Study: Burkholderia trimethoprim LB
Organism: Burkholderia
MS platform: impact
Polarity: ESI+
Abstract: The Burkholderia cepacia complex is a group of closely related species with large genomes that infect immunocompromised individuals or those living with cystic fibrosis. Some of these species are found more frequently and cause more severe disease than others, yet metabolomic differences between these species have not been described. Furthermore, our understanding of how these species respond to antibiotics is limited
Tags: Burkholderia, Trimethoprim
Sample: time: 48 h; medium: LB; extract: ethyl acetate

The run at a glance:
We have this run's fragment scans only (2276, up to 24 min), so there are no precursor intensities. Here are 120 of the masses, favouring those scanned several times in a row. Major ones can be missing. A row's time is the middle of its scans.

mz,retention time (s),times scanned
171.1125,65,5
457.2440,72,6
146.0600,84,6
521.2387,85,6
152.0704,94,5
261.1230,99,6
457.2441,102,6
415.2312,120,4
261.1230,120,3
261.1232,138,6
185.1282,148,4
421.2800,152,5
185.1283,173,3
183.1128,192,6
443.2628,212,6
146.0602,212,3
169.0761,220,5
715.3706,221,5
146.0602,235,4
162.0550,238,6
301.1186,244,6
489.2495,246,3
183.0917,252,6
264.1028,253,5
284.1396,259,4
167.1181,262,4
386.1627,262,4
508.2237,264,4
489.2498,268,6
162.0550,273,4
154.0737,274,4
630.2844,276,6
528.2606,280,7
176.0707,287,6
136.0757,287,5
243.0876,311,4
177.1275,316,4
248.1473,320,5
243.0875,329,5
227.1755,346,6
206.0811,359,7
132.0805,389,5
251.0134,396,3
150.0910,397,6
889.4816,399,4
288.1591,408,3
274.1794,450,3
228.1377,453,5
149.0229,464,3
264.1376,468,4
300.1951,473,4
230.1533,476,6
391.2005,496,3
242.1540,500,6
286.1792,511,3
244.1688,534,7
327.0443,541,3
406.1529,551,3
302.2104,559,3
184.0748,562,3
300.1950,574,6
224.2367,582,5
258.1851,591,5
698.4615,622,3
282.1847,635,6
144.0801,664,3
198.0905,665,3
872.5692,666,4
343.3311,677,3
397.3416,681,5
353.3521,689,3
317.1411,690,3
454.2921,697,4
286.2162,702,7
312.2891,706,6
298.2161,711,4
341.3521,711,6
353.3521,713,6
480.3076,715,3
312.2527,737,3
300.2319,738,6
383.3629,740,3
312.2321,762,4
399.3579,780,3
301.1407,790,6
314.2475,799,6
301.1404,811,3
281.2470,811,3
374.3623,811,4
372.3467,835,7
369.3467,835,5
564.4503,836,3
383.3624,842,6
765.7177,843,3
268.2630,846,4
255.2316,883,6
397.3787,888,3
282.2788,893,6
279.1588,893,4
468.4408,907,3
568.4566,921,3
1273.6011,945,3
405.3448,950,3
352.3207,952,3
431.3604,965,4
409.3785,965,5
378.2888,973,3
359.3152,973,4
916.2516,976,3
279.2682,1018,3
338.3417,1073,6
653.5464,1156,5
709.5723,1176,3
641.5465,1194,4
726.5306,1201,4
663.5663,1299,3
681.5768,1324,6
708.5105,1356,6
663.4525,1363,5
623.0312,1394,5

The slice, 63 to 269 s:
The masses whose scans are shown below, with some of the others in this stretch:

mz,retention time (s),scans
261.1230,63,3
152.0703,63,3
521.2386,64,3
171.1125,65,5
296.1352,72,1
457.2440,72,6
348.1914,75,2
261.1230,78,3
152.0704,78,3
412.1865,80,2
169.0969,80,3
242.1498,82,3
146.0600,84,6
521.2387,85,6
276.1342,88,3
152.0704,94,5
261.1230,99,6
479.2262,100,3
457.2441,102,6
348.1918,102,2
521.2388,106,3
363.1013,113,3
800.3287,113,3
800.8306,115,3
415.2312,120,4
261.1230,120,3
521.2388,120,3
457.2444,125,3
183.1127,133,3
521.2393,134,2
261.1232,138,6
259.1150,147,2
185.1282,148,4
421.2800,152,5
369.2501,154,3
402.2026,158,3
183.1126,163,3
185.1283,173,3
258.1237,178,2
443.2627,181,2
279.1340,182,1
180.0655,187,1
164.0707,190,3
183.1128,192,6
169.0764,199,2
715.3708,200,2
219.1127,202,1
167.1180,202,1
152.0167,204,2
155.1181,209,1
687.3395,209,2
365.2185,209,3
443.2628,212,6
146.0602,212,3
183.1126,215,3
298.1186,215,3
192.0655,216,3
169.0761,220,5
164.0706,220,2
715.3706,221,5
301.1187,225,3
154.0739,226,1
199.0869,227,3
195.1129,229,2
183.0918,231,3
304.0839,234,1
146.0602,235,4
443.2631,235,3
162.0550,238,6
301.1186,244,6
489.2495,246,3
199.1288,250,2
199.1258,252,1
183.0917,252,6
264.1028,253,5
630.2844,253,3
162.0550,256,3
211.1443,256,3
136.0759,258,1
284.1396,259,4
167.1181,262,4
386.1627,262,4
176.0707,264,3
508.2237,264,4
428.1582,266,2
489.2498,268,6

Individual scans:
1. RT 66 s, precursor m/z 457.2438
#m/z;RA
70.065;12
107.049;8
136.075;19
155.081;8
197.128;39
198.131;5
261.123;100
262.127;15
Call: [M+H]+ of C24H32N4O5; a weak lead is Mabetailiamide, CC(C)C1NC(=O)C2CCCN2C(=O)C(Cc2ccc(O)cc2)NC(=O)C2CCCN2C1=O or something close to it. (p = 0.60). Likely class: Carboxylic acids and derivatives.
Annotated peaks:
- 261.123 = C14H17N2O3+ loss of C10H16N2O2
- 197.128 = C10H17N2O2+
- 155.081 = C7H11N2O2+
- 136.075 = C8H10NO+
- 107.049 = C7H7O+
- 70.065 = C4H8N+

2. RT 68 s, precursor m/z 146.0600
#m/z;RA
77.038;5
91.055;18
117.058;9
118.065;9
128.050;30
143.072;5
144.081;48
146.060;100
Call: Ion formula C9H8NO+; adduct and structure open. (p = 0.92).
Annotated peaks:
- 146.060 = precursor
- 128.050 = C9H6N+ loss of H2O
- 118.065 = C8H8N+ loss of CO
- 117.058 = C8H7N+•
- 91.055 = C7H7+ loss of C2HNO
- 77.038 = C6H5+ loss of C3H3NO

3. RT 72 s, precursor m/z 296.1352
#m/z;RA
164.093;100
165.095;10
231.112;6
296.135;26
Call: [M+H]+ of C12H17N5O4; a weak lead is N6,N6-Dimethyladenosine, CN(C)c1ncnc2c1ncn2C1OC(CO)C(O)C1O or something close to it. (p = 0.52).
Annotated peaks:
- 296.135 = precursor
- 164.093 = C7H10N5+ loss of C5H8O4
Structure candidates for C12H17N5O4 [M+H]+, most likely first:
- N6,N6-Dimethyladenosine, CN(C)c1ncnc2c1ncn2C1OC(CO)C(O)C1O (0.41)
- n6-ethyladenosine, CCNc1ncnc2c1ncn2C1OC(CO)C(O)C1O (0.07)
- CNc1nc(C)nc2c1ncn2C1OC(CO)C(O)C1O (0.03)
- other (0.49)

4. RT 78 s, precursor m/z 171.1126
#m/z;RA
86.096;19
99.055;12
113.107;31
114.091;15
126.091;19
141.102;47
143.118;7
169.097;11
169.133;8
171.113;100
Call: Ion C8H15N2O2+, likely [M+H]+ of C8H14N2O2; structure open. (p = 0.96).
Annotated peaks:
- 171.113 = precursor
- 143.118 = C7H15N2O+ loss of CO
- 141.102 = C7H13N2O+ loss of CH2O
- 126.091 = C7H12NO+ loss of CH3NO
- 114.091 = C6H12NO+ loss of C2H3NO
- 113.107 = C6H13N2+ loss of C2H2O2
- 99.055 = C4H7N2O+ loss of C4H8O
- 86.096 = C5H12N+ loss of C3H3NO2
Structure candidates for C8H14N2O2 [M+H]+, most likely first:
- 3-(2-methylpropyl)piperazine-2,5-dione, CC(C)CC1NC(=O)CNC1=O (0.30)
- CCC(C)C1NC(=O)CNC1=O (0.09)
- 5,5-diethyl-1,3-diazinane-4,6-dione, CCC1(CC)C(=O)NCNC1=O (0.07)
- 2-methyl-5-propan-2-yl-2,5-dihydropyrazine-3,6-diol, CC1N=C(O)C(C(C)C)N=C1O (0.04)
- 1-methyl-6-propan-2-ylpiperazine-2,5-dione, CC(C)C1C(=O)NCC(=O)N1C (0.03)
- other (0.47)

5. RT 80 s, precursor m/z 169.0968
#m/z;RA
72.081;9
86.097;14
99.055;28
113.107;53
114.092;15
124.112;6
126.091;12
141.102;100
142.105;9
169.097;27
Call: Ion formula C8H13N2O2+; adduct and structure open. (p = 1.00).
Annotated peaks:
- 169.097 = precursor
- 141.102 = C7H13N2O+ loss of CO
- 126.091 = C7H12NO+ loss of HNCO
- 114.092 = C6H12NO+ loss of C2HNO
- 113.107 = C6H13N2+ loss of C2O2
- 99.055 = C4H7N2O+ loss of C4H6O
- 86.097 = C5H12N+ loss of C3HNO2
- 72.081 = C4H10N+ loss of C4H3NO2
Structure candidates for C8H12N2O2 [M+H]+, most likely first:
- Cyclo-(dehydroAla-l-Val), C=C1NC(=O)C(C(C)C)NC1=O (0.35)
- 3-(2-methylpropylidene)piperazine-2,5-dione, CC(C)C=C1NC(=O)CNC1=O (0.05)
- Cyclo(-Ala-Pro), CC1N=C(O)C2CCCN2C1=O (0.03)
- other (0.57)

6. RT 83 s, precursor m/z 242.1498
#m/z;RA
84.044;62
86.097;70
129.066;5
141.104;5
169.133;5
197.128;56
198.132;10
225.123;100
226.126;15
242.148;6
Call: [M+H]+ of C11H19N3O3; a weak lead is CC(C)CC1NC(=O)C(CCC(N)=O)NC1=O or something close to it. (p = 0.63). Likely class: Carboxylic acids and derivatives.
Annotated peaks:
- 242.148 = precursor
- 225.123 = C11H17N2O3+ loss of NH3
- 197.128 = C10H17N2O2+ loss of CH3NO
- 169.133 = C9H17N2O+ loss of C2H3NO2
- 129.066 = C5H9N2O2+ loss of C6H11NO
- 86.097 = C5H12N+ loss of C6H8N2O3
- 84.044 = C4H6NO+ loss of C7H14N2O2

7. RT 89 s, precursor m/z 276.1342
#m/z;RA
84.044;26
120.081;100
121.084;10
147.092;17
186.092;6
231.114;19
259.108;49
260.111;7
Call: Ion formula C14H18N3O3+; adduct and structure open. (p = 1.00). Likely class: Carboxylic acids and derivatives.
Annotated peaks:
- 259.108 = C14H15N2O3+ loss of NH3
- 231.114 = C13H15N2O2+ loss of CH3NO
- 186.092 = C12H12NO+ loss of C2H6N2O2
- 147.092 = C9H11N2+ loss of C5H7NO3
- 120.081 = C8H10N+ loss of C6H8N2O3
- 84.044 = C4H6NO+ loss of C10H12N2O2

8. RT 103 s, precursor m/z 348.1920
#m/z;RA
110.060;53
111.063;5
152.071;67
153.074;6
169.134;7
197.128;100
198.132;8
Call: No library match. Ranked ion formulas (unconfirmed): C18H26N3O4+, score 0.69. The first would be C18H25N3O4 as [M+H]+. Under C18H26N3O4+: fragment formulas: 197.128 C10H17N2O2+, 169.134 C9H17N2O+, 152.071 C8H10NO2+, 110.060 C6H8NO+.

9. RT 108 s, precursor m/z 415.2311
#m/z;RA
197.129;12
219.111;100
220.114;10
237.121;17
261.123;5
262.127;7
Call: Ion formula probably C20H32N4NaO4+. A better scan would help confirm this. (p = 0.79).
Annotated peaks:
- 261.123 = C14H17N2O3+ loss of C6H15N2NaO
- 237.121 = C10H18N2NaO3+ loss of C10H14N2O
- 219.111 = C10H16N2NaO2+ loss of C10H16N2O2

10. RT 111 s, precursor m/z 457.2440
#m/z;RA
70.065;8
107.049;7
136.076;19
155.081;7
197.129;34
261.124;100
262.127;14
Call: [M+H]+ of C24H32N4O5; a weak lead is Mabetailiamide, CC(C)C1NC(=O)C2CCCN2C(=O)C(Cc2ccc(O)cc2)NC(=O)C2CCCN2C1=O or something close to it. (p = 0.60). Likely class: Carboxylic acids and derivatives.
Annotated peaks:
- 261.124 = C14H17N2O3+ loss of C10H16N2O2
- 197.129 = C10H17N2O2+
- 155.081 = C7H11N2O2+
- 136.076 = C8H10NO+
- 107.049 = C7H7O+
- 70.065 = C4H8N+

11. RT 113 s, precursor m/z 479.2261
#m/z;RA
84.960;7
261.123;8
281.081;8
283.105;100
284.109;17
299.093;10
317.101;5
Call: Appears at about the same time as scan 10, and together they fit one molecule, C24H32N4O5, as [M+H]+ there and [M+Na]+ here. [M+Na]+ of C24H32N4O5; a weak lead is Mabetailiamide, CC(C)C1NC(=O)C2CCCN2C(=O)C(Cc2ccc(O)cc2)NC(=O)C2CCCN2C1=O or something close to it. (p = 0.55). Likely class: Carboxylic acids and derivatives. This ion alone may not settle the call.
Annotated peaks:
- 317.101 = C16H14N4NaO2+ loss of C8H18O3
- 299.093 = C17H15O5+ loss of C7H17N4Na
- 283.105 = C14H16N2NaO3+ loss of C10H16N2O2
- 281.081 = C17H13O4+ loss of C7H19N4NaO
- 261.123 = C14H17N2O3+

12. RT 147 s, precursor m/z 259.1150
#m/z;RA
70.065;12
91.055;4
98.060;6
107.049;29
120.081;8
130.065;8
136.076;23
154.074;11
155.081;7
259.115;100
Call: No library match. No formula scored well. Small ions: 136.076 C8H10NO+, 130.065 C9H8N+, 120.081 C8H10N+, 98.060 C5H8NO+, 91.055 C7H7+, 70.065 C4H8N+.

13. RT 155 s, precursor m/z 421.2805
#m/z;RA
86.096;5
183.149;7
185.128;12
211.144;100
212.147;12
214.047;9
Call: Ion formula C22H37N4O4+; adduct and structure open. (p = 1.00). Likely class: Carboxylic acids and derivatives.
Annotated peaks:
- 211.144 = C11H19N2O2+
- 185.128 = C9H17N2O2+
- 183.149 = C10H19N2O+
- 86.096 = C5H12N+

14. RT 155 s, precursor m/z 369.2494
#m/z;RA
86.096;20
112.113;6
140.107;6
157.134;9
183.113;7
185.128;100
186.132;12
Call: Ion formula C18H33N4O4+; adduct and structure open. (p = 0.99). Likely class: Carboxylic acids and derivatives.
Annotated peaks:
- 185.128 = C9H17N2O2+ loss of C9H16N2O2
- 183.113 = C9H15N2O2+ loss of C9H18N2O2
- 157.134 = C8H17N2O+
- 140.107 = C8H14NO+
- 112.113 = C7H14N+
- 86.096 = C5H12N+

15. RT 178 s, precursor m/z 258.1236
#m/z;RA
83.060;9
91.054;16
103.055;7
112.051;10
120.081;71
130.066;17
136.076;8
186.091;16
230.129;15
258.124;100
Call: Ion C14H16N3O2+, likely [M+H]+ of C14H15N3O2; structure open. (p = 0.85). Likely class: Carboxylic acids and derivatives.
Annotated peaks:
- 258.124 = precursor
- 230.129 = C13H16N3O+ loss of CO
- 186.091 = C12H12NO+ loss of C2H4N2O
- 136.076 = C8H10NO+ loss of C6H6N2O
- 130.066 = C9H8N+ loss of C5H8N2O2
- 120.081 = C8H10N+ loss of C6H6N2O2
- 112.051 = C4H6N3O+ loss of C10H10O
- 91.054 = C7H7+ loss of C7H9N3O2
- 83.060 = C4H7N2+ loss of C10H9NO2
Structure candidates, most likely first:
- 3-[(2R,5R)-5-benzyl-3,6-dioxopiperazin-2-yl]propanenitrile, N#CCCC1NC(=O)C(Cc2ccccc2)NC1=O as [M+H]+ (0.15)
- Cyclo(S-Phe-S-Gln), NC(=O)CCC1NC(=O)C(Cc2ccccc2)NC1=O as [M+H-H2O]+ (0.06)
- other (0.79)

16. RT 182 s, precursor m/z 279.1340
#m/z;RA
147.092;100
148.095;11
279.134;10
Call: Likely alpha-ribazole, Cc1cc2ncn(C3OC(CO)C(O)C3O)c2cc1C (C14H18N2O4, [M+H]+). (p = 0.81). Likely class: Nucleoside and nucleotide analogues.
Annotated peaks:
- 279.134 = precursor
- 147.092 = C9H11N2+ (*n1cnc2cc(C)c(C)cc21)
Structure candidates for C14H18N2O4 [M+H]+, most likely first:
- alpha-ribazole, Cc1cc2ncn(C3OC(CO)C(O)C3O)c2cc1C (0.81)
- other (0.19)

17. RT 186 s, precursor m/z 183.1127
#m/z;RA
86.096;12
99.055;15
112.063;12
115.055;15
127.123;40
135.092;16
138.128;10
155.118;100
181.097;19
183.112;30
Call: Ion C9H15N2O2+, likely [M+H]+ of C9H14N2O2; structure open. (p = 0.76).
Annotated peaks:
- 183.112 = precursor
- 155.118 = C8H15N2O+ loss of CO
- 135.092 = C8H11N2+ loss of CH4O2
- 127.123 = C7H15N2+ loss of C2O2
- 99.055 = C4H7N2O+ loss of C5H8O
- 86.096 = C5H12N+ loss of C4H3NO2
Structure candidates for C9H14N2O2 [M+H]+, most likely first:
- Cyclo(dehydroala-Leu), C=C1NC(=O)C(CC(C)C)NC1=O (0.25)
- Brevibactin B, CC=C1NC(=O)C(C(C)C)NC1=O (0.04)
- other (0.71)

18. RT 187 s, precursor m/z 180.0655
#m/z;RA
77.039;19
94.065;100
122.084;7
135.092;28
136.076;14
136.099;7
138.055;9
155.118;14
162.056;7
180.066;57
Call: [M+H]+ of C9H9NO3: 4-Acetamidobenzoic acid, CC(=O)Nc1ccc(C(=O)O)cc1. (p = 0.96). Likely class: Benzene and substituted derivatives.
Annotated peaks:
- 180.066 = precursor
- 162.056 = C9H8NO2+ loss of H2O
- 138.055 = C7H8NO2+ loss of C2H2O
- 136.076 = C8H10NO+ loss of CO2
- 94.065 = C6H8N+ loss of C3H2O3
- 77.039 = C6H5+ phenyl
Structure candidates for C9H9NO3 [M+H]+, most likely first:
- 4-Acetamidobenzoic acid, CC(=O)Nc1ccc(C(=O)O)cc1 (0.96)
- other (0.04)

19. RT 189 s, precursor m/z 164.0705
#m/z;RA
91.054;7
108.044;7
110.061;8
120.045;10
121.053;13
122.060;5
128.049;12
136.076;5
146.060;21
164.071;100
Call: Ion C9H10NO2+, likely [M+H]+ of C9H9NO2; structure open. (p = 0.91).
Annotated peaks:
- 164.071 = precursor
- 146.060 = C9H8NO+ loss of H2O
- 136.076 = C8H10NO+ loss of CO
- 128.049 = C9H6N+ loss of 2 H2O
- 122.060 = C7H8NO+ loss of C2H2O
- 121.053 = C7H7NO+•
- 120.045 = C7H6NO+ loss of C2H4O
- 110.061 = C6H8NO+ loss of C3H2O
- 108.044 = C6H6NO+ loss of C3H4O
- 91.054 = C7H7+ loss of C2H3NO2
Structure candidates for C9H9NO2 [M+H]+, most likely first:
- 3,4-dihydro-2H-quinolizine-1,6-dione, O=C1CCCn2c1cccc2=O (0.18)
- 3-hydroxy-5-methyl-5,6-dihydrocyclopenta[b]pyridin-7-one, CC1CC(=O)c2ncc(O)cc21 (0.14)
- other (0.68)

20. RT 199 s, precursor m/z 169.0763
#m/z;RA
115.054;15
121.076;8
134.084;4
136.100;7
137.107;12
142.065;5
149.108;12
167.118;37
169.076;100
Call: Ion formula C11H9N2+; adduct and structure open.

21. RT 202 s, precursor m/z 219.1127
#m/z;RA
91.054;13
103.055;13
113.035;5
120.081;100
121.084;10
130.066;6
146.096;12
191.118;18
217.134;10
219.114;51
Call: Ion C12H15N2O2+, likely [M+H]+ of C12H14N2O2; structure open. (p = 0.98). Likely class: Carboxylic acids and derivatives.
Annotated peaks:
- 219.114 = precursor
- 191.118 = C11H15N2O+ loss of CO
- 146.096 = C10H12N+ loss of C2H3NO2
- 130.066 = C9H8N+ loss of C3H7NO2
- 120.081 = C8H10N+ loss of C4H5NO2
- 113.035 = C4H5N2O2+ loss of C8H10
- 103.055 = C8H7+ loss of C4H8N2O2
- 91.054 = C7H7+ loss of C5H8N2O2
Structure candidates for C12H14N2O2 [M+H]+, most likely first:
- Cyclo(L-Phe-Ala), CC1NC(=O)C(Cc2ccccc2)NC1=O (0.45)
- other (0.55)

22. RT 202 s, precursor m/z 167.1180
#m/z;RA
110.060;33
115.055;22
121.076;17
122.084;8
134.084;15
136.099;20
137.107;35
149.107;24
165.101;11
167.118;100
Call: Ion C9H15N2O+, likely [M+H]+ of C9H14N2O; structure open. (p = 0.81).
Annotated peaks:
- 167.118 = precursor
- 149.107 = C9H13N2+ loss of H2O
- 137.107 = C8H13N2+ loss of CH2O
- 136.099 = C8H12N2+•
- 134.084 = C8H10N2+•
- 122.084 = C7H10N2+•
- 121.076 = C7H9N2+ loss of C2H6O
- 110.060 = C6H8NO+ loss of C3H7N
Structure candidates for C9H14N2O [M+H]+, most likely first:
- Cc1cnc(C)c(C(C)CO)n1 (in silico) (0.07)
- CCc1ncc(C)nc1CCO (in silico) (0.03)
- CCc1ncc(CCO)nc1C (in silico) (0.03)
- other (0.87)

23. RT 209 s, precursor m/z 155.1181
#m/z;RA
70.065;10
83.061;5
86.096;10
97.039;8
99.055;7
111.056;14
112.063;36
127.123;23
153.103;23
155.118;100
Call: Ion C8H15N2O+, likely [M+H]+ of C8H14N2O; structure open. (p = 0.97).
Annotated peaks:
- 155.118 = precursor
- 127.123 = C7H15N2+ loss of CO
- 111.056 = C5H7N2O+ loss of C3H8
- 99.055 = C4H7N2O+ loss of C4H8
- 97.039 = C4H5N2O+ loss of C4H10
- 86.096 = C5H12N+ loss of C3H3NO
- 83.061 = C4H7N2+ loss of C4H8O
- 70.065 = C4H8N+ loss of C4H7NO
Structure candidates for C8H14N2O [M+H]+, most likely first:
- 2-butyl-1-methylimidazol-4-ol, CCCCc1nc(O)cn1C (0.35)
- 1-methyl-2-(2-methylpropyl)imidazol-4-ol, CC(C)Cc1nc(O)cn1C (0.13)
- 5-butyl-2-methyl-1H-imidazol-4-ol, CCCCc1[nH]c(C)nc1O (0.05)
- other (0.47)

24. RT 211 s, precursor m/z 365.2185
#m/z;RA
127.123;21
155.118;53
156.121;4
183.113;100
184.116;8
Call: Ion formula C18H29N4O4+; adduct and structure open. (p = 0.96). Likely class: Carboxylic acids and derivatives.
Annotated peaks:
- 183.113 = C9H15N2O2+ loss of C9H14N2O2
- 155.118 = C8H15N2O+
- 127.123 = C7H15N2+

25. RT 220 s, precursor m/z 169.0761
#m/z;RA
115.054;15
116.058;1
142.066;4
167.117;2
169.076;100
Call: Tentatively Norharman, c1ccc2c(c1)[nH]c1cnccc12 (C11H8N2, [M+H]+). (p = 0.55). Likely class: Indoles and derivatives.
Annotated peaks:
- 169.076 = precursor
- 142.066 = C10H8N+ loss of HCN
- 115.054 = C9H7+ loss of C2H2N2
Structure candidates for C11H8N2 [M+H]+, most likely first:
- Norharman, c1ccc2c(c1)[nH]c1cnccc12 (0.55)
- 5-Carboline, c1ccc2c(c1)[nH]c1ccncc12 (0.04)
- other (0.41)

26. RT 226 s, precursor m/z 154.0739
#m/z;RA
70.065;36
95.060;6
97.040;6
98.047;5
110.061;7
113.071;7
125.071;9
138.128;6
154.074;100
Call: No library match. No formula scored well. Small ions: 113.071 C5H9N2O+, 110.061 C6H8NO+, 97.040 C4H5N2O+, 95.060 C5H7N2+.

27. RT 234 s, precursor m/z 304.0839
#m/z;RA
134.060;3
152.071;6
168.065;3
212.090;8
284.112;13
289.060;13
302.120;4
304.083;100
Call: Ion C11H15N5NaO2S+, likely [M+Na]+ of C11H15N5O2S; structure open. This ion alone may not settle the call. (p = 0.89).
Annotated peaks:
- 304.083 = precursor
- 289.060 = C10H12N5NaO2S+•
- 212.090 = C9H11N5Na+ loss of C2H4O2S
- 152.071 = C8H10NO2+ loss of C3H5N4NaS
- 134.060 = C8H8NO+ loss of C3H7N4NaOS

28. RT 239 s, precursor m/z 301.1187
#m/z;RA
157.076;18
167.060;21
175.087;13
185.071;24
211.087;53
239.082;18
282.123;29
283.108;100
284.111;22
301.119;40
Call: Tentatively 3,4,5-trihydroxy-1-(9H-pyrido[3,4-b]indol-1-yl)pentan-1-one, O=C(CC(O)C(O)CO)c1nccc2c1[nH]c1ccccc12 (C16H16N2O4, [M+H]+). (p = 0.54).
Annotated peaks:
- 301.119 = precursor
- 283.108 = C16H15N2O3+ loss of H2O
- 239.082 = C14H11N2O2+ loss of C2H6O2
- 211.087 = C13H11N2O+ loss of C3H6O3
- 185.071 = C11H9N2O+ loss of C5H8O3
- 175.087 = C10H11N2O+ loss of C6H6O3
- 167.060 = C11H7N2+ loss of C5H10O4
- 157.076 = C10H9N2+ loss of C6H8O4
Structure candidates for C16H16N2O4 [M+H]+, most likely first:
- 3,4,5-trihydroxy-1-(9H-pyrido[3,4-b]indol-1-yl)pentan-1-one, O=C(CC(O)C(O)CO)c1nccc2c1[nH]c1ccccc12 (0.54)
- 3,4,5-trihydroxy-2-(9H-pyrido[3,4-b]indol-1-yl)pentanal, O=CC(c1nccc2c1[nH]c1ccccc12)C(O)C(O)CO (0.04)
- other (0.42)

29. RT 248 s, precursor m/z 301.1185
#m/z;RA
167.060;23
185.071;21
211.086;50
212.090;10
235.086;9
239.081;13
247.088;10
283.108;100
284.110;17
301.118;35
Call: Tentatively 3,4,5-trihydroxy-1-(9H-pyrido[3,4-b]indol-1-yl)pentan-1-one, O=C(CC(O)C(O)CO)c1nccc2c1[nH]c1ccccc12 (C16H16N2O4, [M+H]+). (p = 0.55).
Annotated peaks:
- 301.118 = precursor
- 283.108 = C16H15N2O3+ loss of H2O
- 247.088 = C16H11N2O+ loss of 3 H2O
- 239.081 = C14H11N2O2+ loss of C2H6O2
- 235.086 = C15H11N2O+
- 211.086 = C13H11N2O+ loss of C3H6O3
- 185.071 = C11H9N2O+ loss of C5H8O3
- 167.060 = C11H7N2+ loss of C5H10O4
Structure candidates for C16H16N2O4 [M+H]+, most likely first:
- 3,4,5-trihydroxy-1-(9H-pyrido[3,4-b]indol-1-yl)pentan-1-one, O=C(CC(O)C(O)CO)c1nccc2c1[nH]c1ccccc12 (0.55)
- 3,4,5-trihydroxy-2-(9H-pyrido[3,4-b]indol-1-yl)pentanal, O=CC(c1nccc2c1[nH]c1ccccc12)C(O)C(O)CO (0.04)
- other (0.41)

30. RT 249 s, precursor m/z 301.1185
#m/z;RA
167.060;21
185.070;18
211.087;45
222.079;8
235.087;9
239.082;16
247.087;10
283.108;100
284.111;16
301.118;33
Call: Tentatively 3,4,5-trihydroxy-1-(9H-pyrido[3,4-b]indol-1-yl)pentan-1-one, O=C(CC(O)C(O)CO)c1nccc2c1[nH]c1ccccc12 (C16H16N2O4, [M+H]+). (p = 0.55).
Annotated peaks:
- 301.118 = precursor
- 283.108 = C16H15N2O3+ loss of H2O
- 247.087 = C16H11N2O+ loss of 3 H2O
- 239.082 = C14H11N2O2+ loss of C2H6O2
- 235.087 = C15H11N2O+
- 211.087 = C13H11N2O+ loss of C3H6O3
- 185.070 = C11H9N2O+ loss of C5H8O3
- 167.060 = C11H7N2+ loss of C5H10O4
Structure candidates for C16H16N2O4 [M+H]+, most likely first:
- 3,4,5-trihydroxy-1-(9H-pyrido[3,4-b]indol-1-yl)pentan-1-one, O=C(CC(O)C(O)CO)c1nccc2c1[nH]c1ccccc12 (0.55)
- 3,4,5-trihydroxy-2-(9H-pyrido[3,4-b]indol-1-yl)pentanal, O=CC(c1nccc2c1[nH]c1ccccc12)C(O)C(O)CO (0.04)
- other (0.41)

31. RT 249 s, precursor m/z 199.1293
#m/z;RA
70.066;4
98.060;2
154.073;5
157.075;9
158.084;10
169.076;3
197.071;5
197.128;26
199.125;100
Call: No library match. No formula scored well.

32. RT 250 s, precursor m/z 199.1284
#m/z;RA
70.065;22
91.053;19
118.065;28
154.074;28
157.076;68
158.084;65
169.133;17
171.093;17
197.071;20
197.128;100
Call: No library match. No formula scored well.

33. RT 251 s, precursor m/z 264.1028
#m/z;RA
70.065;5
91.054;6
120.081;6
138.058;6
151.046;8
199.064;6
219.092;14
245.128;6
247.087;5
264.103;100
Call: Ion formula probably C17H14NO2+. A better scan would help confirm this.

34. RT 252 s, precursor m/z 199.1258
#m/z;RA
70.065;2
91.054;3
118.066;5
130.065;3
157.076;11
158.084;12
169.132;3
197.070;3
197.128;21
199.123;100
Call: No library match. No formula scored well. Small ions: 70.065 C4H8N+.

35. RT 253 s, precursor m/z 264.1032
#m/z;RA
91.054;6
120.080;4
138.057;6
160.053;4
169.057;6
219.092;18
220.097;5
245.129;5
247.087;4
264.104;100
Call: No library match. No formula scored well. Small ions: 120.080 C8H10N+, 91.054 C7H7+.

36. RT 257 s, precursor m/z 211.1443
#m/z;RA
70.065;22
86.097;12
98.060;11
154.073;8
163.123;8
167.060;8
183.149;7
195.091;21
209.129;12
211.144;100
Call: [M+H]+ of C11H18N2O2; a weak lead is Cyclo(proline-leucine), CC(C)CC1NC(=O)C2CCCN2C1=O or something close to it. (p = 0.59). Likely class: Carboxylic acids and derivatives.
Annotated peaks:
- 211.144 = precursor
- 183.149 = C10H19N2O+ loss of CO
- 163.123 = C10H15N2+ loss of CH4O2
- 154.073 = C7H10N2O2+•
- 98.060 = C5H8NO+ loss of C6H11NO
- 86.097 = C5H12N+ loss of C6H7NO2
- 70.065 = C4H8N+ loss of C7H11NO2

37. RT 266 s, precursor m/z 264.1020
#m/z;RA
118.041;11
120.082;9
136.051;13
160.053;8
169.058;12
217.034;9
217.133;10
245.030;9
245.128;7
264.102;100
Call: Ion formula probably C17H14NO2+. A better scan would help confirm this.

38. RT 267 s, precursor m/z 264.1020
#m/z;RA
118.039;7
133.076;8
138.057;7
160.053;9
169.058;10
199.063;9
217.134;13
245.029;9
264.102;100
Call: Ion formula probably C17H14NO2+. A better scan would help confirm this.

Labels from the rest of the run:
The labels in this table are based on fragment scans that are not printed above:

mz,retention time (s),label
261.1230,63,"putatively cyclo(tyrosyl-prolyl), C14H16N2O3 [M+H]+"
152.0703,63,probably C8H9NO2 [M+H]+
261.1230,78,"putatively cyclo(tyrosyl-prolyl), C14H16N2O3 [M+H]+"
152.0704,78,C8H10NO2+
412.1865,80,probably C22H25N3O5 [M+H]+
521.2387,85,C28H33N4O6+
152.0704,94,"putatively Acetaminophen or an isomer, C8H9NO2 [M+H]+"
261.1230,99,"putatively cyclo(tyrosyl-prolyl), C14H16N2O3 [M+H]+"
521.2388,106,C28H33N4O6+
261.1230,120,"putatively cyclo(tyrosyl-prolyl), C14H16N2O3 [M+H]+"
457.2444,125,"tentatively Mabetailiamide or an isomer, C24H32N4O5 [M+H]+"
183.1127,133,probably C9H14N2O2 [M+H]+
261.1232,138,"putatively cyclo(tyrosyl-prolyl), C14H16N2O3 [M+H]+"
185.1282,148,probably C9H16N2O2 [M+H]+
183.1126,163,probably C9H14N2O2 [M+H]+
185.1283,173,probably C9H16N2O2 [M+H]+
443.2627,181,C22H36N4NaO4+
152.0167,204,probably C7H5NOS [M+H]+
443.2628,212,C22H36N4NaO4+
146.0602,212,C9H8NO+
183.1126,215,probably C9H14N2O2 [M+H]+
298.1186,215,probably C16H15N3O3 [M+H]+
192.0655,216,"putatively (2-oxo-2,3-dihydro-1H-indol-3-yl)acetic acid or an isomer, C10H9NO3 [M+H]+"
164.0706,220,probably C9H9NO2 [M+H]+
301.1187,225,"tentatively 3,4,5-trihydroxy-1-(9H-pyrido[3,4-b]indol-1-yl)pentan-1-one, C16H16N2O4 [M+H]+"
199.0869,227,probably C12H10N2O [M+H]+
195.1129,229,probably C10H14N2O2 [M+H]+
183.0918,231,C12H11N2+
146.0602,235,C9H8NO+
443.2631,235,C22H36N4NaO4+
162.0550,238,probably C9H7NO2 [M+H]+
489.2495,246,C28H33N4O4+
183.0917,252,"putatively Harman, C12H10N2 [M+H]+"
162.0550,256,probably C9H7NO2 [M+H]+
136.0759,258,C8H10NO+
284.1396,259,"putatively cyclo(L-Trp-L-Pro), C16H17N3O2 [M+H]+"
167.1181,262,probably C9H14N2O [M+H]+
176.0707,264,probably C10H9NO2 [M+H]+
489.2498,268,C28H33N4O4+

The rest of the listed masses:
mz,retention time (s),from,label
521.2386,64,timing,probably [2M+H]+ of the molecule that gives 261.1230 (putatively cyclo(tyrosyl-prolyl))
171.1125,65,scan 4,probably C8H14N2O2 [M+H]+
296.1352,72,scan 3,"tentatively N6,N6-Dimethyladenosine or an isomer, C12H17N5O4 [M+H]+"
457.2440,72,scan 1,"tentatively Mabetailiamide or an isomer, C24H32N4O5 [M+H]+"
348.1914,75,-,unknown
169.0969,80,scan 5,C8H13N2O2+
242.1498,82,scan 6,"tentatively CC(C)CC1NC(=O)C(CCC(N)=O)NC1=O or an isomer, C11H19N3O3 [M+H]+"
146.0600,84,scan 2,C9H8NO+
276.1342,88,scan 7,C14H18N3O3+
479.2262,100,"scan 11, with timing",probably [M+Na]+ of the molecule that gives 457.2441 (tentatively Mabetailiamide or an isomer)
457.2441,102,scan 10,"tentatively Mabetailiamide or an isomer, C24H32N4O5 [M+H]+"
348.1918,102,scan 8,unknown
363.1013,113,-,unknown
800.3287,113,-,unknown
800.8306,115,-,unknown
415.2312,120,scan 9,tentatively C20H32N4NaO4+
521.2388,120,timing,probably [2M+H]+ of the molecule that gives 261.1230 (putatively cyclo(tyrosyl-prolyl))
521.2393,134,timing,probably [2M+H]+ of the molecule that gives 261.1232 (putatively cyclo(tyrosyl-prolyl))
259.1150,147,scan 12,unknown
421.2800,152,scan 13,C22H37N4O4+
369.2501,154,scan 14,C18H33N4O4+
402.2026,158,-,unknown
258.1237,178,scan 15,probably C14H15N3O2 [M+H]+
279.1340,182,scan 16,"likely alpha-ribazole, C14H18N2O4 [M+H]+"
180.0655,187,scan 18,"4-Acetamidobenzoic acid, C9H9NO3 [M+H]+"
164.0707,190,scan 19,probably C9H9NO2 [M+H]+
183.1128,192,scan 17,probably C9H14N2O2 [M+H]+
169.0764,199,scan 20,probably C11H9N2+
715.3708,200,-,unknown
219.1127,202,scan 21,probably C12H14N2O2 [M+H]+
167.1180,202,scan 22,probably C9H14N2O [M+H]+
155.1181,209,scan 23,probably C8H14N2O [M+H]+
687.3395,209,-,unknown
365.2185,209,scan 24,C18H29N4O4+
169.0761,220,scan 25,"tentatively Norharman, C11H8N2 [M+H]+"
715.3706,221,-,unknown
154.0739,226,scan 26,unknown
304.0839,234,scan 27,probably C11H15N5O2S [M+Na]+
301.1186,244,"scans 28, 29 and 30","tentatively 3,4,5-trihydroxy-1-(9H-pyrido[3,4-b]indol-1-yl)pentan-1-one, C16H16N2O4 [M+H]+"
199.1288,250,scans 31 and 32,unknown
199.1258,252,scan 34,unknown
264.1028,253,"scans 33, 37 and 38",tentatively C17H14NO2+
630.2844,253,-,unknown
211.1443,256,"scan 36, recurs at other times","tentatively Cyclo(proline-leucine) or an isomer, C11H18N2O2 [M+H]+ (perhaps background, or a peak's tail)"
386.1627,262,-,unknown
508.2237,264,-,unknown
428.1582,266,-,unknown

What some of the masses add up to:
- At 63 s, 2 masses probably come from one molecule, putatively cyclo(tyrosyl-prolyl) (C14H16N2O3): 261.1230 [M+H]+ and 521.2386 [2M+H]+.
- At 102 s, 2 masses probably come from one molecule, tentatively Mabetailiamide or an isomer (C24H32N4O5): 457.2441 [M+H]+ and 479.2262 [M+Na]+.
- At 120 s, 2 masses probably come from one molecule, putatively cyclo(tyrosyl-prolyl) (C14H16N2O3): 261.1230 [M+H]+ and 521.2388 [2M+H]+.
- At 138 s, 2 masses probably come from one molecule, putatively cyclo(tyrosyl-prolyl) (C14H16N2O3): 261.1232 [M+H]+ and 521.2393 [2M+H]+.